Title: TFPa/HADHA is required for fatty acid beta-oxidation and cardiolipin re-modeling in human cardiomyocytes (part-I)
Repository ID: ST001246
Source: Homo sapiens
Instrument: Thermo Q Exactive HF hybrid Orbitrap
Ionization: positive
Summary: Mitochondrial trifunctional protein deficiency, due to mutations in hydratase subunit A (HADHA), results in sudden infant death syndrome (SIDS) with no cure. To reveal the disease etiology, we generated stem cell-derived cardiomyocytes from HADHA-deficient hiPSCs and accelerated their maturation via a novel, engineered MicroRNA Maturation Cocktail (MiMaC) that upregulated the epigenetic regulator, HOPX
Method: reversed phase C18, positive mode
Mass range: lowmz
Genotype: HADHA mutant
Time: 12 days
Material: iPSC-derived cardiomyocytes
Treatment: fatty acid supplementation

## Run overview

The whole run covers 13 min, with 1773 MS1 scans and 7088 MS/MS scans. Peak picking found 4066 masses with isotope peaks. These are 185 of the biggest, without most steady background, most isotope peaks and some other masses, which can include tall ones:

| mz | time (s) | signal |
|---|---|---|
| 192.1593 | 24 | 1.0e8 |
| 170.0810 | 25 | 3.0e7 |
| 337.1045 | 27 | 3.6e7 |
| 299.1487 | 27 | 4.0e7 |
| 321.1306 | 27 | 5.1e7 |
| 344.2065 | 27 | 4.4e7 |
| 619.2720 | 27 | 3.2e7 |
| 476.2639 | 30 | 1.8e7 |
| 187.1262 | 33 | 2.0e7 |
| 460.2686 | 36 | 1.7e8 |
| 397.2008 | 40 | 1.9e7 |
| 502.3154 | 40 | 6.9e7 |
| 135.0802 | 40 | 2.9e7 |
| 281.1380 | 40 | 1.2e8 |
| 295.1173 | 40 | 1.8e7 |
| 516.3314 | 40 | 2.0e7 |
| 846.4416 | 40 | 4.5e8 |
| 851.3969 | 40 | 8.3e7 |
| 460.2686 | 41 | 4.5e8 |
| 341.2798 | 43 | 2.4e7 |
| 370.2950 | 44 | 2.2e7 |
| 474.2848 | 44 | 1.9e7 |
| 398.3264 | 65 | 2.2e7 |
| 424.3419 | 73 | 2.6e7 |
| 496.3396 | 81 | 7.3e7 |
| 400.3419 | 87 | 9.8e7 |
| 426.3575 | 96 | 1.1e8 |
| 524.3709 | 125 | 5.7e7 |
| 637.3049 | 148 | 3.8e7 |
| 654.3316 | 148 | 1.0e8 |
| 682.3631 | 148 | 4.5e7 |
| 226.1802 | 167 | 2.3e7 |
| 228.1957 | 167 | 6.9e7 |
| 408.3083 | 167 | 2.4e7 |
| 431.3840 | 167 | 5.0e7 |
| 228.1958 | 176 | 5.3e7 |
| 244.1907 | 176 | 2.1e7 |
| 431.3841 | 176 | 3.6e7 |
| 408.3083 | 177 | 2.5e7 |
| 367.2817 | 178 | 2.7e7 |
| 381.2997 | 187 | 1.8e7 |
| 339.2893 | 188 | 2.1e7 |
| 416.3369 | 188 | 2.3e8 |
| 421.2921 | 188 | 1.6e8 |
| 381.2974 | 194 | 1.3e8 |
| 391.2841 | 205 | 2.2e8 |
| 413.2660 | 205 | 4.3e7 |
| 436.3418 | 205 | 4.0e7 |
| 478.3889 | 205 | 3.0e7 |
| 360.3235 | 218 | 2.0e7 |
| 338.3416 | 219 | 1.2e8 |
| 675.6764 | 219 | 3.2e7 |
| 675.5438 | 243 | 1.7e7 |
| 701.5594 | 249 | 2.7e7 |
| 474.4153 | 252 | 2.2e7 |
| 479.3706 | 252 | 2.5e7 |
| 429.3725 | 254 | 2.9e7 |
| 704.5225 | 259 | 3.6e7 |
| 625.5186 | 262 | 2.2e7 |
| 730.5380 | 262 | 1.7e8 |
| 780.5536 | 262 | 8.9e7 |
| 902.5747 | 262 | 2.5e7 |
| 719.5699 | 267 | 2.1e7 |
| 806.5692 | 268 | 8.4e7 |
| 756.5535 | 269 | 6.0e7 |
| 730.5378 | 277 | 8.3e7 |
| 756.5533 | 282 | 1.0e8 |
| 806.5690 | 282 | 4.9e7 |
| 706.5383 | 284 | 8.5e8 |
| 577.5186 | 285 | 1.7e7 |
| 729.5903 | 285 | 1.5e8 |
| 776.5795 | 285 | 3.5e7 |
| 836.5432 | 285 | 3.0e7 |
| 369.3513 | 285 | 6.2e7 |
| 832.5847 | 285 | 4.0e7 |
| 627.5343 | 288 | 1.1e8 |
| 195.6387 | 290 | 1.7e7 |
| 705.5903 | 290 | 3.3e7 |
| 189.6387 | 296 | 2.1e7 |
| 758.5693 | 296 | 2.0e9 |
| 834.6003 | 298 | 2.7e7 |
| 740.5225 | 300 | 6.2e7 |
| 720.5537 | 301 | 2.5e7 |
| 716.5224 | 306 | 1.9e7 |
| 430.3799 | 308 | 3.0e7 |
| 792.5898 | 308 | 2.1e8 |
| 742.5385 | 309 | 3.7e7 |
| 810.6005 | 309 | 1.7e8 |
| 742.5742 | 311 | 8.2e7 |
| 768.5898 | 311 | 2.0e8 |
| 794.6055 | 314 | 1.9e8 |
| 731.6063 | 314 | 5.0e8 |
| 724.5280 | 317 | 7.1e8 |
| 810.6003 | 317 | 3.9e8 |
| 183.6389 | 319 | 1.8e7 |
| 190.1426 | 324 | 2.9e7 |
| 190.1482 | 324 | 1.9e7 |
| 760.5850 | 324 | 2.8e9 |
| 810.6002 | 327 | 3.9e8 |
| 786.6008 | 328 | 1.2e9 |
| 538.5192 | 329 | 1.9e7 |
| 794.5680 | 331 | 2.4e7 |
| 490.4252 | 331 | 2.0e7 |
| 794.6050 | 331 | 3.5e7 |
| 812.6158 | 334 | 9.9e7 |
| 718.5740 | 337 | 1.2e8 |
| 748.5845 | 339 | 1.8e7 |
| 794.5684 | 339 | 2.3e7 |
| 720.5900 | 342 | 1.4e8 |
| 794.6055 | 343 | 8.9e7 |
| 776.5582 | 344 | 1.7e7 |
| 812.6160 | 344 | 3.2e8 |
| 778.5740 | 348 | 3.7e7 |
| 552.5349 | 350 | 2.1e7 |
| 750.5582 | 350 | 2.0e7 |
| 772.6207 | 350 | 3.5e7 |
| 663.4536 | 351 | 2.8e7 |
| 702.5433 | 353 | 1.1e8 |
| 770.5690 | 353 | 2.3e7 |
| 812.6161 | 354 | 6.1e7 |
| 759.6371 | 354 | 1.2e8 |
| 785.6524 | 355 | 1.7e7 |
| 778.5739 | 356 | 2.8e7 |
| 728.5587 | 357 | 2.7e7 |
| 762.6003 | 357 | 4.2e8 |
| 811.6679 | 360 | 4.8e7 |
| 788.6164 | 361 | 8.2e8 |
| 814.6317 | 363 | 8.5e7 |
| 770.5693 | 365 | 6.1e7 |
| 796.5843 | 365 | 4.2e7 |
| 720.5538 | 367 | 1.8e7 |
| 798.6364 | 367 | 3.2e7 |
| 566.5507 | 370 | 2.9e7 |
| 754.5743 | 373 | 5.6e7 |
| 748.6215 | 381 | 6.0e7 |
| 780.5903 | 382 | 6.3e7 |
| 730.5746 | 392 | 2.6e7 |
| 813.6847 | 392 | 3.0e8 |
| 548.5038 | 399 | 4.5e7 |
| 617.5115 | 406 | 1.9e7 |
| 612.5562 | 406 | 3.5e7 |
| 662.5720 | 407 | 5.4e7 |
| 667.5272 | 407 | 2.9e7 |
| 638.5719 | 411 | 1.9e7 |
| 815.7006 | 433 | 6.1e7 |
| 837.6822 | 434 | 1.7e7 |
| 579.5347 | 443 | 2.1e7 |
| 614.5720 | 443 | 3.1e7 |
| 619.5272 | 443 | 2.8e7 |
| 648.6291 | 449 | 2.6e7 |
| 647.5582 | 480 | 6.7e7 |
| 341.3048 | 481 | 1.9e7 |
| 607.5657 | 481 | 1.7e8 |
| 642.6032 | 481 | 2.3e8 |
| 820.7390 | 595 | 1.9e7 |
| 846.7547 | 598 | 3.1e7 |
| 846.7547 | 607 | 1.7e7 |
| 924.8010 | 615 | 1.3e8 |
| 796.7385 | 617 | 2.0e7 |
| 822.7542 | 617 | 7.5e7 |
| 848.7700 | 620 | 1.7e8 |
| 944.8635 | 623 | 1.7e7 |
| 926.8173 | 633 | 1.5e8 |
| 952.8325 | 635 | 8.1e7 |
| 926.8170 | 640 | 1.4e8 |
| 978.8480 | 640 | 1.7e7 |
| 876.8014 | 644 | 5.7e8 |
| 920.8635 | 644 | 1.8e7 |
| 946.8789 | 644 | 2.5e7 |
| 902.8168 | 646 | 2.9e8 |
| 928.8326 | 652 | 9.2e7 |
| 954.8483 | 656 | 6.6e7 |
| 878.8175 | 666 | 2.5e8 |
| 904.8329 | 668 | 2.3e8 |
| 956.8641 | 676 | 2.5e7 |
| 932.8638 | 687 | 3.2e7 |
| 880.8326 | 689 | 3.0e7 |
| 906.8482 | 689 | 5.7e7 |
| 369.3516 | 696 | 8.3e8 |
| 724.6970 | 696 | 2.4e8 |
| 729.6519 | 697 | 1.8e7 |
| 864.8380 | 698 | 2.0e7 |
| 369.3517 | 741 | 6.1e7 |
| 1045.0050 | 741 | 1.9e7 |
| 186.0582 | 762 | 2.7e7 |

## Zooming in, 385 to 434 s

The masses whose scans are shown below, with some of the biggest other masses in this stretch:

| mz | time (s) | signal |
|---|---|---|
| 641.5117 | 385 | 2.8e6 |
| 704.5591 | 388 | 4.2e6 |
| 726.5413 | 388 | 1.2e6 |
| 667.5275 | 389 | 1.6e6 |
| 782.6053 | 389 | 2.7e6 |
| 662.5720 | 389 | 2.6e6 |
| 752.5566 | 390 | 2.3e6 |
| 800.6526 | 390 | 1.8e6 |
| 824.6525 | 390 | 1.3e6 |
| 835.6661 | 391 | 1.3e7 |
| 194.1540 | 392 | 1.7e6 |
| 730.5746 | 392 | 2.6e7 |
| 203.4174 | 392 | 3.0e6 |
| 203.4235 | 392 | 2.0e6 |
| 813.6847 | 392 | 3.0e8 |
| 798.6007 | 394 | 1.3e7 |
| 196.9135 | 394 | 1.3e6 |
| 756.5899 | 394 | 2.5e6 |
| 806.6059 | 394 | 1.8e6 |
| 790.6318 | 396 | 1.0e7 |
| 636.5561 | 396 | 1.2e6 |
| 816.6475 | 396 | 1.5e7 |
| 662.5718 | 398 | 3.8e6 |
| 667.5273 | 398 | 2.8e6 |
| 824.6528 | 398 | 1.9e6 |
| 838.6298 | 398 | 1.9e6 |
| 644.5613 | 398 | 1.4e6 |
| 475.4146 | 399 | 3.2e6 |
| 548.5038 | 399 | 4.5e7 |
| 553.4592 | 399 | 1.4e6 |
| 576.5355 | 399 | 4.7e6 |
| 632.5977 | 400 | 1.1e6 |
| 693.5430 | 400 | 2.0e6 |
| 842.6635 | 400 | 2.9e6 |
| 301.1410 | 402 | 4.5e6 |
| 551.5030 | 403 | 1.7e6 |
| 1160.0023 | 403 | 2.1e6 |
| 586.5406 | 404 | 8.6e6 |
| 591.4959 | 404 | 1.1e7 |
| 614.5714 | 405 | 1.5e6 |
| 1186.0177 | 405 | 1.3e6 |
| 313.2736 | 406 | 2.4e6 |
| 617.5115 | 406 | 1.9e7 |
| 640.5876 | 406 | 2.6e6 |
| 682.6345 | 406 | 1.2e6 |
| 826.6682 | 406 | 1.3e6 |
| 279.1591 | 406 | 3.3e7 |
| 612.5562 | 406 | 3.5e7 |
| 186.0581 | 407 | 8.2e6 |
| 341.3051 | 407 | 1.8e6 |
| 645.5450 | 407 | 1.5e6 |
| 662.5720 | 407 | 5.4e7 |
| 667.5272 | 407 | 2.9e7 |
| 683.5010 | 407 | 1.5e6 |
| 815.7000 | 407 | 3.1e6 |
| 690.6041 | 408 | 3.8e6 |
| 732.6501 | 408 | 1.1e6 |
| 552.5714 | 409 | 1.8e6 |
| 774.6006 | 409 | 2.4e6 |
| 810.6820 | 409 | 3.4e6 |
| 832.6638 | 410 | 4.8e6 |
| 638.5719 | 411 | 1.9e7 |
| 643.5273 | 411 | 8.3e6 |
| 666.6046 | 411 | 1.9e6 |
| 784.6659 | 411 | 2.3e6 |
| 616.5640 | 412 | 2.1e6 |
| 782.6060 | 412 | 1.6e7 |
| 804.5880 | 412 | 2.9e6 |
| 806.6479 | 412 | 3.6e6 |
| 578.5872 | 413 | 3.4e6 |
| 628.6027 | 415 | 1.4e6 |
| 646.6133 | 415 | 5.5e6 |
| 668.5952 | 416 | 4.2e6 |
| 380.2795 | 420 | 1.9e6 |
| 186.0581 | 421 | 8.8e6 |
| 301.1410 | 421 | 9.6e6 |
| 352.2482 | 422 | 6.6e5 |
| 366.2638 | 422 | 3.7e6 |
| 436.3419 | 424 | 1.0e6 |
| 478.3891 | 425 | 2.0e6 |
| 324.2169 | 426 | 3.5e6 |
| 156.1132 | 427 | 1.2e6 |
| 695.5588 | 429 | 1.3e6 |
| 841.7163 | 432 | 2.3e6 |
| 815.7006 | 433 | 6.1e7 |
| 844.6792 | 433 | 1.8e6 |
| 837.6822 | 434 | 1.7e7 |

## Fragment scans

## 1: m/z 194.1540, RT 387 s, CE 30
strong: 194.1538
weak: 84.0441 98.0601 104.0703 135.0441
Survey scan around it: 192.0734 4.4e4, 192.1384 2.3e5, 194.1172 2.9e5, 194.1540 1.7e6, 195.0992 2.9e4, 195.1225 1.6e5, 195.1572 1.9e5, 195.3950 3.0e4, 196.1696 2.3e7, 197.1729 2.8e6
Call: Best ion formula, uncertain: C12H20NO+. This spectrum alone may not be enough to confirm it.

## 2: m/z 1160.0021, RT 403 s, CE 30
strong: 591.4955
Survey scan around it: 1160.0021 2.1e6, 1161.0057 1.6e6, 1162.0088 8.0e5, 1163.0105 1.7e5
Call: Best ion formula, uncertain: C70H136NaO10+. This ion alone may not settle the call. Much of the strong signal is not assigned to this ion.

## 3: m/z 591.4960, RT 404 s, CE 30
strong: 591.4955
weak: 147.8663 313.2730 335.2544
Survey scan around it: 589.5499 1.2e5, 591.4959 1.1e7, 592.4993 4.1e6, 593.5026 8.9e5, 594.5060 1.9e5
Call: Likely formula C35H68O5 ([M+Na]+, ion C35H68NaO5+). Estimated probability 0.95. Class: Glycerolipids.
Annotated peaks: 591.4955 C35H68NaO5+ (precursor); 313.2730 C19H37O3+

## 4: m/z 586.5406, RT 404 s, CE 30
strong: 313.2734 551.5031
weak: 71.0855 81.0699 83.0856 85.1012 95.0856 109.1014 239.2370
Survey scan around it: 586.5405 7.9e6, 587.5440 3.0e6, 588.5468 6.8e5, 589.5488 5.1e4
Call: Comes out with scan 3, and together they fit one molecule, C35H68O5, as [M+Na]+ there and [M+NH4]+ here. Lipid: DG 16:0_16:0 (C35H68O5, [M+NH4]+).
Annotated peaks: 551.5031 C35H67O4+ loss of H2O + NH3; 313.2734 C19H37O3+; 239.2370 C16H31O+; 109.1014 C8H13+; 95.0856 C7H11+; 85.1012 C6H13+; 83.0856 C6H11+; 81.0699 C6H9+; 71.0855 C5H11+

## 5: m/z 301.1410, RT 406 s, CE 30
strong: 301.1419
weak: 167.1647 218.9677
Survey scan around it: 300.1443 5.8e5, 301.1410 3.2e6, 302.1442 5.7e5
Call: The ion is C16H22NaO4+. This ion alone may not settle the call.

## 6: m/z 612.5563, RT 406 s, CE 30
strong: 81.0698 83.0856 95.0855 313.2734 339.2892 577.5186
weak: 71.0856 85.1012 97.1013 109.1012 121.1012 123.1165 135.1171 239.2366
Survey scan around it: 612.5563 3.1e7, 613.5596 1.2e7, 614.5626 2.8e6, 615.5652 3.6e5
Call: DG 16:0_18:1, C37H70O5, [M+NH4]+; diacylglycerol by its class-specific fragments. Double-bond positions are not determined.
Annotated peaks: 577.5186 C37H69O4+ loss of H2O + NH3; 339.2892 C21H39O3+; 313.2734 C19H37O3+; 239.2366 C16H31O+; 135.1171 C10H15+; 123.1165 C9H15+; 121.1012 C9H13+; 109.1012 C8H13+; 97.1013 C7H13+; 95.0855 C7H11+; 85.1012 C6H13+; 83.0856 C6H11+; 81.0698 C6H9+; 71.0856 C5H11+

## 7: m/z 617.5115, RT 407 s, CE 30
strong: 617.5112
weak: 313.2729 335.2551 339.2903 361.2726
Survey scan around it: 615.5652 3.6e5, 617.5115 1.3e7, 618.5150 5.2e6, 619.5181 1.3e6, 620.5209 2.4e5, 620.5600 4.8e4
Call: Comes out with scan 6, and the two masses fit one molecule, C37H70O5, as [M+NH4]+ there and [M+Na]+ here. The ion is then C37H70NaO5+.

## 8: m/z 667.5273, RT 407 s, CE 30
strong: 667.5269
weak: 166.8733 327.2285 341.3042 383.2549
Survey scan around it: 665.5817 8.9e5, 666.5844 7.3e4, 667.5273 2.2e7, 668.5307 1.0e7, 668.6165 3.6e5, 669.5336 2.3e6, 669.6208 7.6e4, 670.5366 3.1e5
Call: Best ion formula, uncertain: C41H72NaO5+. Estimated probability 0.62. Class: Glycerolipids.
Annotated peaks: 667.5269 C41H72NaO5+ (precursor); 383.2549 C23H36NaO3+; 341.3042 C21H41O3+; 327.2285 C20H32NaO2+

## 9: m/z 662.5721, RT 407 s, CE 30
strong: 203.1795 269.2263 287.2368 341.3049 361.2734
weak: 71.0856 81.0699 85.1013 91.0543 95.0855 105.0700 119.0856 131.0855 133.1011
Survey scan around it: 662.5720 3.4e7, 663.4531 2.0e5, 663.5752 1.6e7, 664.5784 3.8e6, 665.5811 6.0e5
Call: Appears at about the same time as scan 8, and the two masses fit one molecule, C41H72O5, as [M+Na]+ there and [M+NH4]+ here. Lipid: DG 18:0_20:4 (C41H72O5, [M+NH4]+).
Annotated peaks: 361.2734 C23H37O3+; 341.3049 C21H41O3+; 287.2368 C20H31O+; 269.2263 C20H29+; 203.1795 C15H23+; 133.1011 C10H13+; 131.0855 C10H11+; 119.0856 C9H11+; 105.0700 C8H9+; 95.0855 C7H11+; 91.0543 C7H7+; 85.1013 C6H13+; 81.0699 C6H9+; 71.0856 C5H11+

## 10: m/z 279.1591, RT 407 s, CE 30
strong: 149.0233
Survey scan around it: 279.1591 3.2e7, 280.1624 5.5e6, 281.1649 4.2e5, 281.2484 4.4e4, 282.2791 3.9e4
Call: Tentatively Dibutyl phthalate, CCCCOC(=O)c1ccccc1C(=O)OCCCC or a related isomer (C16H22O4, [M+H]+). Estimated probability 0.57. Class: Benzene and substituted derivatives.
Ranked candidates for C16H22O4 [M+H]+: Dibutyl phthalate, CCCCOC(=O)c1ccccc1C(=O)OCCCC 0.44; Diisobutyl phthalate, CC(C)COC(=O)c1ccccc1C(=O)OCC(C)C 0.05; Octyl hydrogen phthalate, CCCCCCCCOC(=O)c1ccccc1C(=O)O 0.05; none of these 0.46
Annotated peaks: 149.0233 C8H5O3+ loss of C8H18O

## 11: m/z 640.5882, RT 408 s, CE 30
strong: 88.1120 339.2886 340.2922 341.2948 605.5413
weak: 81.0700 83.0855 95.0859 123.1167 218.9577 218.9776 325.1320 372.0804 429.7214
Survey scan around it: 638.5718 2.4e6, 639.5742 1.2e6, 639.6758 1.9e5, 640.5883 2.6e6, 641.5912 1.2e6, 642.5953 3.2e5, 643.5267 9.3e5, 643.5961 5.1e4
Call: The ion is C39H78NO5+.

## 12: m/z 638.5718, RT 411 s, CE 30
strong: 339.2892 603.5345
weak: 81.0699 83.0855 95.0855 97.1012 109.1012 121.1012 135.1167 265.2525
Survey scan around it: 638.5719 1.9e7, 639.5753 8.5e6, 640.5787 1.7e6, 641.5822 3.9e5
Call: diacylglycerol; DG 18:1_18:1; C39H72O5; [M+NH4]+.
Annotated peaks: 603.5345 C39H71O4+ loss of H2O + NH3; 339.2892 C21H39O3+; 265.2525 C18H33O+; 135.1167 C10H15+; 121.1012 C9H13+; 109.1012 C8H13+; 97.1012 C7H13+; 95.0855 C7H11+; 83.0855 C6H11+; 81.0699 C6H9+

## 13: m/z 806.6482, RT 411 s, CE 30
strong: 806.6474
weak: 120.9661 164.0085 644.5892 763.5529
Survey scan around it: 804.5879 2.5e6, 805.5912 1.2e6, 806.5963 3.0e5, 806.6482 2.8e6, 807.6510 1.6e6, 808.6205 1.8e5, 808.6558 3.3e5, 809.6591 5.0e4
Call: The ion is C46H89NNaO8+. This ion alone may not settle the call.

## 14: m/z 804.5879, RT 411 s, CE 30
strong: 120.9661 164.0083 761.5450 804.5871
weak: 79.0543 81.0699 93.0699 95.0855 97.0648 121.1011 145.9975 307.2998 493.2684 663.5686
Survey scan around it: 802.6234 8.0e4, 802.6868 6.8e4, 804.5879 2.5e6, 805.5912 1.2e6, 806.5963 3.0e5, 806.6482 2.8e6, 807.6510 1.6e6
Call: Best ion formula, uncertain: C45H84NNaO7P+. Estimated probability 0.74. Class: Glycerophospholipids.
Annotated peaks: 804.5871 C45H84NNaO7P+ (precursor); 761.5450 C43H79NaO7P+ loss of C2H5N; 493.2684 C25H43NaO6P+; 307.2998 C21H39O+; 164.0083 C2H8NNaO4P+; 145.9975 C2H6NNaO3P+; 121.1011 C9H13+; 97.0648 C6H9O+; 95.0855 C7H11+; 93.0699 C7H9+; 81.0699 C6H9+; 79.0543 C6H7+

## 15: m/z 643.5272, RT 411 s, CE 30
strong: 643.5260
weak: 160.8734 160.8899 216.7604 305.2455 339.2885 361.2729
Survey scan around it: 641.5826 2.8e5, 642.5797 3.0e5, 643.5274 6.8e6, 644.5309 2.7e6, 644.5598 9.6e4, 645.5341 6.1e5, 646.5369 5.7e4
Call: Appears at about the same time as scan 12, and the two masses fit one molecule, C39H72O5, as [M+NH4]+ there and [M+Na]+ here. That would make the ion C39H72NaO5+.
Annotated peaks: 643.5260 C39H72NaO5+ (precursor); 361.2729 C23H37O3+; 339.2885 C21H39O3+; 305.2455 C18H34NaO2+

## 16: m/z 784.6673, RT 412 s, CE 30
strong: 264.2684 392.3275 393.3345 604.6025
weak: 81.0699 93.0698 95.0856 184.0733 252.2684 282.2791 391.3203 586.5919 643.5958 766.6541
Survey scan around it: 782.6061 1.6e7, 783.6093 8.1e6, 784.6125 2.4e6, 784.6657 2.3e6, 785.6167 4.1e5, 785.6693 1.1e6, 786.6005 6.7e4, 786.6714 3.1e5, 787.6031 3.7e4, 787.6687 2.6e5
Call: Likely the lipid HexCer 40:1;O2 (C46H89NO8, [M+H]+). Estimated probability 0.84. The spectrum may be mixed.
Annotated peaks: 766.6541 C46H88NO7+ loss of H2O; 604.6025 C40H78NO2+ loss of C6H12O6; 586.5919 C40H76NO+ loss of C6H14O7; 392.3275 C25H44O3+•; 391.3203 C25H43O3+; 282.2791 C18H36NO+; 264.2684 C18H34N+; 252.2684 C17H34N+; 95.0856 C7H11+; 93.0698 C7H9+; 81.0699 C6H9+

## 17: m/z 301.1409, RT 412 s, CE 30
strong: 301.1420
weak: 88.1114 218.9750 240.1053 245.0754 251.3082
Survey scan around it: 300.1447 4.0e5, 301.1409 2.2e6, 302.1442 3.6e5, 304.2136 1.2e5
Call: Best ion formula, uncertain: C16H22NaO4+.

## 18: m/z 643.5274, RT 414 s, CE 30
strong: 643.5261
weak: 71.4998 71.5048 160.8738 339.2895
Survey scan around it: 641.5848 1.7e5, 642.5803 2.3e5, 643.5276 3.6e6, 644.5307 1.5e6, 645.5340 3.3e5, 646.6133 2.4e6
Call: Comes out with scan 12, and together they fit one molecule, C39H72O5, as [M+NH4]+ there and [M+Na]+ here. So this ion is probably C39H72NaO5+.

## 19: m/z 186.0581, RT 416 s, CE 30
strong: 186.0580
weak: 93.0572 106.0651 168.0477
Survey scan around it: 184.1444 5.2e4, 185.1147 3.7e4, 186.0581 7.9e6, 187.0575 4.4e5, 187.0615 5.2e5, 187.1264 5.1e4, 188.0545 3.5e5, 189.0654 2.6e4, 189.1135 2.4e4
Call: Best ion formula, uncertain: C8H12NO2S+. This spectrum alone may not be enough to confirm it. Estimated probability 0.82.
Annotated peaks: 186.0580 C8H12NO2S+ (precursor); 168.0477 C8H10NOS+ loss of H2O; 106.0651 C7H8N+ loss of CH4O2S; 93.0572 C6H7N+•

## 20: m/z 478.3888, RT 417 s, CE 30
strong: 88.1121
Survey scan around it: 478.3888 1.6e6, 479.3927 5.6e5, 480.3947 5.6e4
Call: Best ion formula, uncertain: C29H52NO4+. Estimated probability 0.82. Class: Steroids and steroid derivatives.
Annotated peaks: 88.1121 C5H14N+

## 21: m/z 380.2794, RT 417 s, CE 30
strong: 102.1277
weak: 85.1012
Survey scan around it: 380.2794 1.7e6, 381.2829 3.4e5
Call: Best ion formula, uncertain: C22H38NO4+. Estimated probability 0.69.
Annotated peaks: 102.1277 C6H16N+; 85.1012 C6H13+

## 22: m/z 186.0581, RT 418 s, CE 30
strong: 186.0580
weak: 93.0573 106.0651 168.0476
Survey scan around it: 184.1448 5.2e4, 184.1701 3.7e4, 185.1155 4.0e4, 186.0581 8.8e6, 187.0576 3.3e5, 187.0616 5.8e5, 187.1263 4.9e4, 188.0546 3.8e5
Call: Best ion formula, uncertain: C8H12NO2S+. This spectrum alone may not be enough to confirm it. Estimated probability 0.74.
Annotated peaks: 186.0580 C8H12NO2S+ (precursor); 168.0476 C8H10NOS+ loss of H2O; 106.0651 C7H8N+ loss of CH4O2S; 93.0573 C6H7N+•

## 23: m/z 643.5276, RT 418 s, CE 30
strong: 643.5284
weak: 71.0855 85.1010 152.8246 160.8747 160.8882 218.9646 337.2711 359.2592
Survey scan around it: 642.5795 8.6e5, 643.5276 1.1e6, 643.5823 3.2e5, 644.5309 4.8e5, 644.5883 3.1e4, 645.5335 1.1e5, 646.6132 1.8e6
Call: Elutes with scan 12, and together they fit one molecule, C39H72O5, as [M+NH4]+ there and [M+Na]+ here. That would make the ion C39H72NaO5+.

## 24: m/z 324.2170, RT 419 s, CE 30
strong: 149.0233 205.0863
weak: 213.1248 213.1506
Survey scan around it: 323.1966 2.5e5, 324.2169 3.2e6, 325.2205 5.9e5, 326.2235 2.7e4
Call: Likely formula C18H26O4 ([M+NH4]+, ion C18H30NO4+). Estimated probability 0.96. Class: Benzene and substituted derivatives.
Ranked candidates for C18H26O4 [M+NH4]+: 1-O-butyl 2-O-hexyl benzene-1,2-dicarboxylate, CCCCCCOC(=O)c1ccccc1C(=O)OCCCC 0.12; none of these 0.88
Annotated peaks: 213.1506 C15H19N+•; 149.0233 C8H5O3+

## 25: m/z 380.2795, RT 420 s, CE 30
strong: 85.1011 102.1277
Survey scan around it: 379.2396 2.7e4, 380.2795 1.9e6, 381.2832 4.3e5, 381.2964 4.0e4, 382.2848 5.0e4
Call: Best ion formula, uncertain: C22H38NO4+. Estimated probability 0.82.
Annotated peaks: 102.1277 C6H16N+; 85.1011 C6H13+

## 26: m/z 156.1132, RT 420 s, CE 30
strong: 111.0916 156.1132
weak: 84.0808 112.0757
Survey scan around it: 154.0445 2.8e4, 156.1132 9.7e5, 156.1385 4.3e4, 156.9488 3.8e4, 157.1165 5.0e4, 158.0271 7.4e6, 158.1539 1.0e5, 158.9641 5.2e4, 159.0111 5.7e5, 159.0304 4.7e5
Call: Likely formula C7H13N3O ([M+H]+, ion C7H14N3O+). Estimated probability 0.71. Class: Carboxylic acids and derivatives.
Annotated peaks: 156.1132 C7H14N3O+ (precursor); 112.0757 C6H10NO+ loss of CH4N2; 111.0916 C6H11N2+ loss of CH3NO; 84.0808 C5H10N+ loss of C2H4N2O

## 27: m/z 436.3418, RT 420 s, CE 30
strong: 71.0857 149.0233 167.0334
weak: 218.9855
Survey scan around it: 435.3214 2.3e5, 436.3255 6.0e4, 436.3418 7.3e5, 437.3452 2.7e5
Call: Likely formula C26H42O4 ([M+NH4]+, ion C26H46NO4+). Estimated probability 0.93. Class: Benzene and substituted derivatives.
Ranked candidates for C26H42O4 [M+NH4]+: Dinonyl phthalate, CCCCCCCCCOC(=O)c1ccccc1C(=O)OCCCCCCCCC 0.11; Octyl decyl phthalate, CCCCCCCCCCOC(=O)c1ccccc1C(=O)OCCCCCCCC 0.05; 1-O-heptyl 2-O-undecyl benzene-1,2-dicarboxylate, CCCCCCCCCCCOC(=O)c1ccccc1C(=O)OCCCCCCC 0.04; bis(2-ethylheptyl) benzene-1,2-dicarboxylate, CCCCCC(CC)COC(=O)c1ccccc1C(=O)OCC(CC)CCCCC 0.03; none of these 0.77
Annotated peaks: 167.0334 C8H7O4+; 149.0233 C8H5O3+; 71.0857 C5H11+

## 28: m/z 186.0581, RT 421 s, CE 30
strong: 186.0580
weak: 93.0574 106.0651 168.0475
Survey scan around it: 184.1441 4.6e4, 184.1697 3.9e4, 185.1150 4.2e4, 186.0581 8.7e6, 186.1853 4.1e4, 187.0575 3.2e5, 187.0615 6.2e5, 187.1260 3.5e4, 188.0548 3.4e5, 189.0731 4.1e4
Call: Best ion formula, uncertain: C8H12NO2S+. This spectrum alone may not be enough to confirm it. Estimated probability 0.82.
Annotated peaks: 186.0580 C8H12NO2S+ (precursor); 168.0475 C8H10NOS+ loss of H2O; 106.0651 C7H8N+ loss of CH4O2S; 93.0574 C6H7N+•

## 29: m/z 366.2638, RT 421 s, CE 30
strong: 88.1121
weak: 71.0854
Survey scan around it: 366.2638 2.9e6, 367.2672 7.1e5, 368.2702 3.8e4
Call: Best ion formula, uncertain: C21H36NO4+. Estimated probability 0.74.
Annotated peaks: 88.1121 C5H14N+; 71.0854 C5H11+

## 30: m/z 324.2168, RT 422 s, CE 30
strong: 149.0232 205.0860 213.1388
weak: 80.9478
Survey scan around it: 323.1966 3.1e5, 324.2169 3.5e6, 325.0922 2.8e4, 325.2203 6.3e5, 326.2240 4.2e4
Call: Likely formula C18H26O4 ([M+NH4]+, ion C18H30NO4+). Estimated probability 0.96. Class: Benzene and substituted derivatives.
Ranked candidates for C18H26O4 [M+NH4]+: 1-O-butyl 2-O-hexyl benzene-1,2-dicarboxylate, CCCCCCOC(=O)c1ccccc1C(=O)OCCCC 0.12; none of these 0.88
Annotated peaks: 149.0232 C8H5O3+

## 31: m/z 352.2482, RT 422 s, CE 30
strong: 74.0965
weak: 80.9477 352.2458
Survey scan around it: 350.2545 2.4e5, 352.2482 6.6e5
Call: Best ion formula, uncertain: C20H34NO4+. Estimated probability 0.60.
Annotated peaks: 352.2458 C20H34NO4+ (precursor); 74.0965 C4H12N+

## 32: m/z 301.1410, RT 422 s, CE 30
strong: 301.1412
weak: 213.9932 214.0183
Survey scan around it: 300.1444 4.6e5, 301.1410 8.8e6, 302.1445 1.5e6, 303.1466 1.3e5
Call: The ion is C16H22NaO4+. This ion alone may not settle the call.

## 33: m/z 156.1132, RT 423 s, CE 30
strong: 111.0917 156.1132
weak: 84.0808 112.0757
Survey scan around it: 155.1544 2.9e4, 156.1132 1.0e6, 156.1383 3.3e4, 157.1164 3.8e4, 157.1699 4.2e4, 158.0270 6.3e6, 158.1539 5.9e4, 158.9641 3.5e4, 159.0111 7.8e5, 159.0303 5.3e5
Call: Likely formula C7H13N3O ([M+H]+, ion C7H14N3O+). Estimated probability 0.71. Class: Carboxylic acids and derivatives.
Annotated peaks: 156.1132 C7H14N3O+ (precursor); 112.0757 C6H10NO+ loss of CH4N2; 111.0917 C6H11N2+ loss of CH3NO; 84.0808 C5H10N+ loss of C2H4N2O

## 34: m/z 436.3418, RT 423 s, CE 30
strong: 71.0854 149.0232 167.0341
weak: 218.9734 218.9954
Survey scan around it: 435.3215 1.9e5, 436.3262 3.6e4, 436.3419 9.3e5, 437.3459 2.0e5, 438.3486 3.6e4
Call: Likely formula C26H42O4 ([M+NH4]+, ion C26H46NO4+). Estimated probability 0.93. Class: Benzene and substituted derivatives.
Ranked candidates for C26H42O4 [M+NH4]+: Dinonyl phthalate, CCCCCCCCCOC(=O)c1ccccc1C(=O)OCCCCCCCCC 0.11; Octyl decyl phthalate, CCCCCCCCCCOC(=O)c1ccccc1C(=O)OCCCCCCCC 0.05; 1-O-heptyl 2-O-undecyl benzene-1,2-dicarboxylate, CCCCCCCCCCCOC(=O)c1ccccc1C(=O)OCCCCCCC 0.04; bis(2-ethylheptyl) benzene-1,2-dicarboxylate, CCCCCC(CC)COC(=O)c1ccccc1C(=O)OCC(CC)CCCCC 0.03; none of these 0.77
Annotated peaks: 167.0341 C8H7O4+; 149.0232 C8H5O3+; 71.0854 C5H11+

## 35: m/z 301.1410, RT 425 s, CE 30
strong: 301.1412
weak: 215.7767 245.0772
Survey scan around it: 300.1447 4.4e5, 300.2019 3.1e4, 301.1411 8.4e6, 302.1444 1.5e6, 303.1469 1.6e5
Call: The ion is C16H22NaO4+. This ion alone may not settle the call.

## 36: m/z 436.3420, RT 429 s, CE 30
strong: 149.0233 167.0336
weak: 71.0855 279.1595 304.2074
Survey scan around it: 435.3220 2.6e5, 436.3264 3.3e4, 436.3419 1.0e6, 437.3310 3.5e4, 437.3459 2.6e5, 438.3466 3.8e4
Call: Likely formula C26H42O4 ([M+NH4]+, ion C26H46NO4+). Estimated probability 0.93. Class: Benzene and substituted derivatives.
Ranked candidates for C26H42O4 [M+NH4]+: Dinonyl phthalate, CCCCCCCCCOC(=O)c1ccccc1C(=O)OCCCCCCCCC 0.11; Octyl decyl phthalate, CCCCCCCCCCOC(=O)c1ccccc1C(=O)OCCCCCCCC 0.05; 1-O-heptyl 2-O-undecyl benzene-1,2-dicarboxylate, CCCCCCCCCCCOC(=O)c1ccccc1C(=O)OCCCCCCC 0.04; bis(2-ethylheptyl) benzene-1,2-dicarboxylate, CCCCCC(CC)COC(=O)c1ccccc1C(=O)OCC(CC)CCCCC 0.03; none of these 0.77
Annotated peaks: 279.1595 C16H23O4+ loss of C10H23N; 167.0336 C8H7O4+; 149.0233 C8H5O3+; 71.0855 C5H11+

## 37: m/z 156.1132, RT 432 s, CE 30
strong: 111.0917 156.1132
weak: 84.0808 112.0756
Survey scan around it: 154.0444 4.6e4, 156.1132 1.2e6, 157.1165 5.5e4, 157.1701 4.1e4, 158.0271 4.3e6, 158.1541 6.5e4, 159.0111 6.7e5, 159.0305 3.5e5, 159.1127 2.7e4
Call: Likely formula C7H13N3O ([M+H]+, ion C7H14N3O+). Estimated probability 0.71. Class: Carboxylic acids and derivatives.
Annotated peaks: 156.1132 C7H14N3O+ (precursor); 112.0756 C6H10NO+ loss of CH4N2; 111.0917 C6H11N2+ loss of CH3NO; 84.0808 C5H10N+ loss of C2H4N2O

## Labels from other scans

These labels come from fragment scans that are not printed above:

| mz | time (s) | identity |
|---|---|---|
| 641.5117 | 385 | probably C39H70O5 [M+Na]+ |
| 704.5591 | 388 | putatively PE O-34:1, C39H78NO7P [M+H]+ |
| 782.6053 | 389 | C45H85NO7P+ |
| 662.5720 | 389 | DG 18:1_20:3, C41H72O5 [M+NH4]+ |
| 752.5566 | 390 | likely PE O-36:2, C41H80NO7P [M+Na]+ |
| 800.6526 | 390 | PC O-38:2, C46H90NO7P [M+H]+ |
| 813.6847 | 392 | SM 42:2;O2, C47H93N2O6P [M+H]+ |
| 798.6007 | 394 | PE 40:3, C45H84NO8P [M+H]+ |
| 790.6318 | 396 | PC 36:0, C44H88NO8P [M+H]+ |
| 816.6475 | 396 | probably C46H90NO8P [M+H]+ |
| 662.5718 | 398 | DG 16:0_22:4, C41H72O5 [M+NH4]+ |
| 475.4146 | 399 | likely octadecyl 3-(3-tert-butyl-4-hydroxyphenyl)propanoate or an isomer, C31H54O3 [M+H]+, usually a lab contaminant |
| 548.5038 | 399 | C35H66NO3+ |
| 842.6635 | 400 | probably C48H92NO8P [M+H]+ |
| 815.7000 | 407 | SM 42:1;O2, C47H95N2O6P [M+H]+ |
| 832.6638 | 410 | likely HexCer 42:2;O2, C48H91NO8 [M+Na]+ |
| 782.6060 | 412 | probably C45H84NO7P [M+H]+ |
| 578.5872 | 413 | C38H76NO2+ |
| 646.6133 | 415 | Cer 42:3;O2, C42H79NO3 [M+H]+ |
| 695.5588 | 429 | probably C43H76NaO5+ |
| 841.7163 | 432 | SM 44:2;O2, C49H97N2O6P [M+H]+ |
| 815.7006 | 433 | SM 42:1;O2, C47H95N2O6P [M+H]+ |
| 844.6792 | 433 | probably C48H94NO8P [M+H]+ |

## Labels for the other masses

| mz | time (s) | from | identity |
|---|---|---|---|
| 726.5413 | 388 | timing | probably [M+Na]+ of the molecule that gives 704.5591 (putatively PE O-34:1) |
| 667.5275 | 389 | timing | probably [M+Na]+ of the molecule that gives 662.5720 (DG 18:1_20:3) |
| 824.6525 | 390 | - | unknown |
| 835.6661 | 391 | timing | probably [M+Na]+ of the molecule that gives 813.6847 (SM 42:2;O2) |
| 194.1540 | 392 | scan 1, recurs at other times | tentatively C12H20NO+ (perhaps background, or a peak's tail) |
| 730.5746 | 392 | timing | probably [M+H]+ of the molecule that gives 752.5566 (likely PE O-36:2) |
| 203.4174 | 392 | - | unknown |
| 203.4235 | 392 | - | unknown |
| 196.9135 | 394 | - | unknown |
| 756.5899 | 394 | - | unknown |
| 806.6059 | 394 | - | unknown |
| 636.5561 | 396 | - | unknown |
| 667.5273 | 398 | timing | probably [M+Na]+ of the molecule that gives 662.5718 (DG 16:0_22:4) |
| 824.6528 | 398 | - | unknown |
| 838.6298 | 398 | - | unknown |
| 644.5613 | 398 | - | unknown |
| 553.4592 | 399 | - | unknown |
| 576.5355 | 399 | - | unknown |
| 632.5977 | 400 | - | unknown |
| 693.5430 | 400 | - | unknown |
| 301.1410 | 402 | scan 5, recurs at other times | probably C16H22NaO4+ (perhaps background, or a peak's tail) |
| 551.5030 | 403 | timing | probably [M+H-H2O]+ of the molecule that gives 586.5406 (DG 16:0_16:0) |
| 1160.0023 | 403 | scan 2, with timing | probably [2M+Na]+ of the molecule that gives 586.5406 (DG 16:0_16:0) |
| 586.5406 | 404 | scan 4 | DG 16:0_16:0, C35H68O5 [M+NH4]+ |
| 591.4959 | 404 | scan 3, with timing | probably [M+Na]+ of the molecule that gives 586.5406 (DG 16:0_16:0) |
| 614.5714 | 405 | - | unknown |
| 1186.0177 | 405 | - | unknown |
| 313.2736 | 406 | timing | probably an in-source fragment of the molecule that gives 612.5562 (DG 16:0_18:1) |
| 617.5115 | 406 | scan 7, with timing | probably [M+Na]+ of the molecule that gives 612.5562 (DG 16:0_18:1) |
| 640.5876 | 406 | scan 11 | probably C39H78NO5+ |
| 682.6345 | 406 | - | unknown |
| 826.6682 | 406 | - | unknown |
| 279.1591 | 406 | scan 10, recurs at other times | tentatively Dibutyl phthalate or an isomer, C16H22O4 [M+H]+, usually a lab contaminant (perhaps background, or a peak's tail) |
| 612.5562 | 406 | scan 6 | DG 16:0_18:1, C37H70O5 [M+NH4]+ |
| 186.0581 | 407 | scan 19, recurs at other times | tentatively C8H12NO2S+ (perhaps background, or a peak's tail) |
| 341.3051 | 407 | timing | probably an in-source fragment of the molecule that gives 662.5720 (DG 18:0_20:4) |
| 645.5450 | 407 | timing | probably [M+H]+ of the molecule that gives 662.5720 (DG 18:0_20:4) |
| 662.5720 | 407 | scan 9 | DG 18:0_20:4, C41H72O5 [M+NH4]+ |
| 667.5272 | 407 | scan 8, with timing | probably [M+Na]+ of the molecule that gives 662.5720 (DG 18:0_20:4) |
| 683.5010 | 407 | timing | probably [M+K]+ of the molecule that gives 662.5720 (DG 18:0_20:4) |
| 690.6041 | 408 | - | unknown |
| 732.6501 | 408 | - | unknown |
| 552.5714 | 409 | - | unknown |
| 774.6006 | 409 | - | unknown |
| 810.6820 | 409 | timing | probably [M+H]+ of the molecule that gives 832.6638 (likely HexCer 42:2;O2) |
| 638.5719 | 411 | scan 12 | DG 18:1_18:1, C39H72O5 [M+NH4]+ |
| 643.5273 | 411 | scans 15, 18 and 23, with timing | probably [M+Na]+ of the molecule that gives 638.5719 (DG 18:1_18:1) |
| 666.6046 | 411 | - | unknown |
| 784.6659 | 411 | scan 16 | likely HexCer 40:1;O2, C46H89NO8 [M+H]+ (the spectrum may be mixed) |
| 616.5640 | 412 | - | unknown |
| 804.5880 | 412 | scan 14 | tentatively C45H84NNaO7P+ |
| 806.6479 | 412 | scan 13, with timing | probably [M+Na]+ of the molecule that gives 784.6659 (likely HexCer 40:1;O2) |
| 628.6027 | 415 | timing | probably [M+H-H2O]+ of the molecule that gives 646.6133 (Cer 42:3;O2) |
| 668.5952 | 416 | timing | probably [M+Na]+ of the molecule that gives 646.6133 (Cer 42:3;O2) |
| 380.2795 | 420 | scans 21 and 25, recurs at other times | tentatively C22H38NO4+ (perhaps background, or a peak's tail) |
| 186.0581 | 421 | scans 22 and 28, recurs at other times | tentatively C8H12NO2S+ (perhaps background, or a peak's tail) |
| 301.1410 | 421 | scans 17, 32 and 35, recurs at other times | tentatively C16H22NaO4+ (perhaps background, or a peak's tail) |
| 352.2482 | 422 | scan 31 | tentatively C20H34NO4+ |
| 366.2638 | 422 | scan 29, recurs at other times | tentatively C21H36NO4+ (perhaps background, or a peak's tail) |
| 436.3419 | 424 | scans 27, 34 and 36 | probably C26H42O4 [M+NH4]+ |
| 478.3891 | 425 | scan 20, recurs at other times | tentatively C29H52NO4+ (perhaps background, or a peak's tail) |
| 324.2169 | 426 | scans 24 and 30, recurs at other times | probably C18H26O4 [M+NH4]+ (perhaps background, or a peak's tail) |
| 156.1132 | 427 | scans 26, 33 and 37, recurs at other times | probably C7H13N3O [M+H]+ (perhaps background, or a peak's tail) |
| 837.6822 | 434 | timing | probably [M+Na]+ of the molecule that gives 815.7006 (SM 42:1;O2) |

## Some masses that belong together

- At 388 s, 2 masses probably come from one molecule, putatively PE O-34:1 (C39H78NO7P): 704.5591 [M+H]+ and 726.5413 [M+Na]+.
- At 389 s, 2 masses probably come from one molecule, DG 18:1_20:3 (C41H72O5): 662.5720 [M+NH4]+ and 667.5275 [M+Na]+.
- At 390 s, 2 masses probably come from one molecule, likely PE O-36:2 (C41H80NO7P): 752.5566 [M+Na]+ and 730.5746 [M+H]+.
- At 392 s, 2 masses probably come from one molecule, SM 42:2;O2 (C47H93N2O6P): 813.6847 [M+H]+ and 835.6661 [M+Na]+.
- At 398 s, 2 masses probably come from one molecule, DG 16:0_22:4 (C41H72O5): 662.5718 [M+NH4]+ and 667.5273 [M+Na]+.
- At 404 s, 4 masses probably come from one molecule, DG 16:0_16:0 (C35H68O5): 586.5406 [M+NH4]+, 591.4959 [M+Na]+, 551.5030 [M+H-H2O]+ and 1160.0023 [2M+Na]+.
- At 406 s, 3 masses probably come from one molecule, DG 16:0_18:1 (C37H70O5): 612.5562 [M+NH4]+, 617.5115 [M+Na]+ and 313.2736 fragment.
- At 407 s, 5 masses probably come from one molecule, DG 18:0_20:4 (C41H72O5): 662.5720 [M+NH4]+, 645.5450 [M+H]+, 667.5272 [M+Na]+, 683.5010 [M+K]+ and 341.3051 fragment.
- At 410 s, 2 masses probably come from one molecule, likely HexCer 42:2;O2 (C48H91NO8): 832.6638 [M+Na]+ and 810.6820 [M+H]+.
- At 411 s, 2 masses probably come from one molecule, DG 18:1_18:1 (C39H72O5): 638.5719 [M+NH4]+ and 643.5273 [M+Na]+.
- At 411 s, 2 masses probably come from one molecule, likely HexCer 40:1;O2 (C46H89NO8): 784.6659 [M+H]+ and 806.6479 [M+Na]+.
- At 415 s, 3 masses probably come from one molecule, Cer 42:3;O2 (C42H79NO3): 646.6133 [M+H]+, 668.5952 [M+Na]+ and 628.6027 [M+H-H2O]+.
- At 433 s, 2 masses probably come from one molecule, SM 42:1;O2 (C47H95N2O6P): 815.7006 [M+H]+ and 837.6822 [M+Na]+.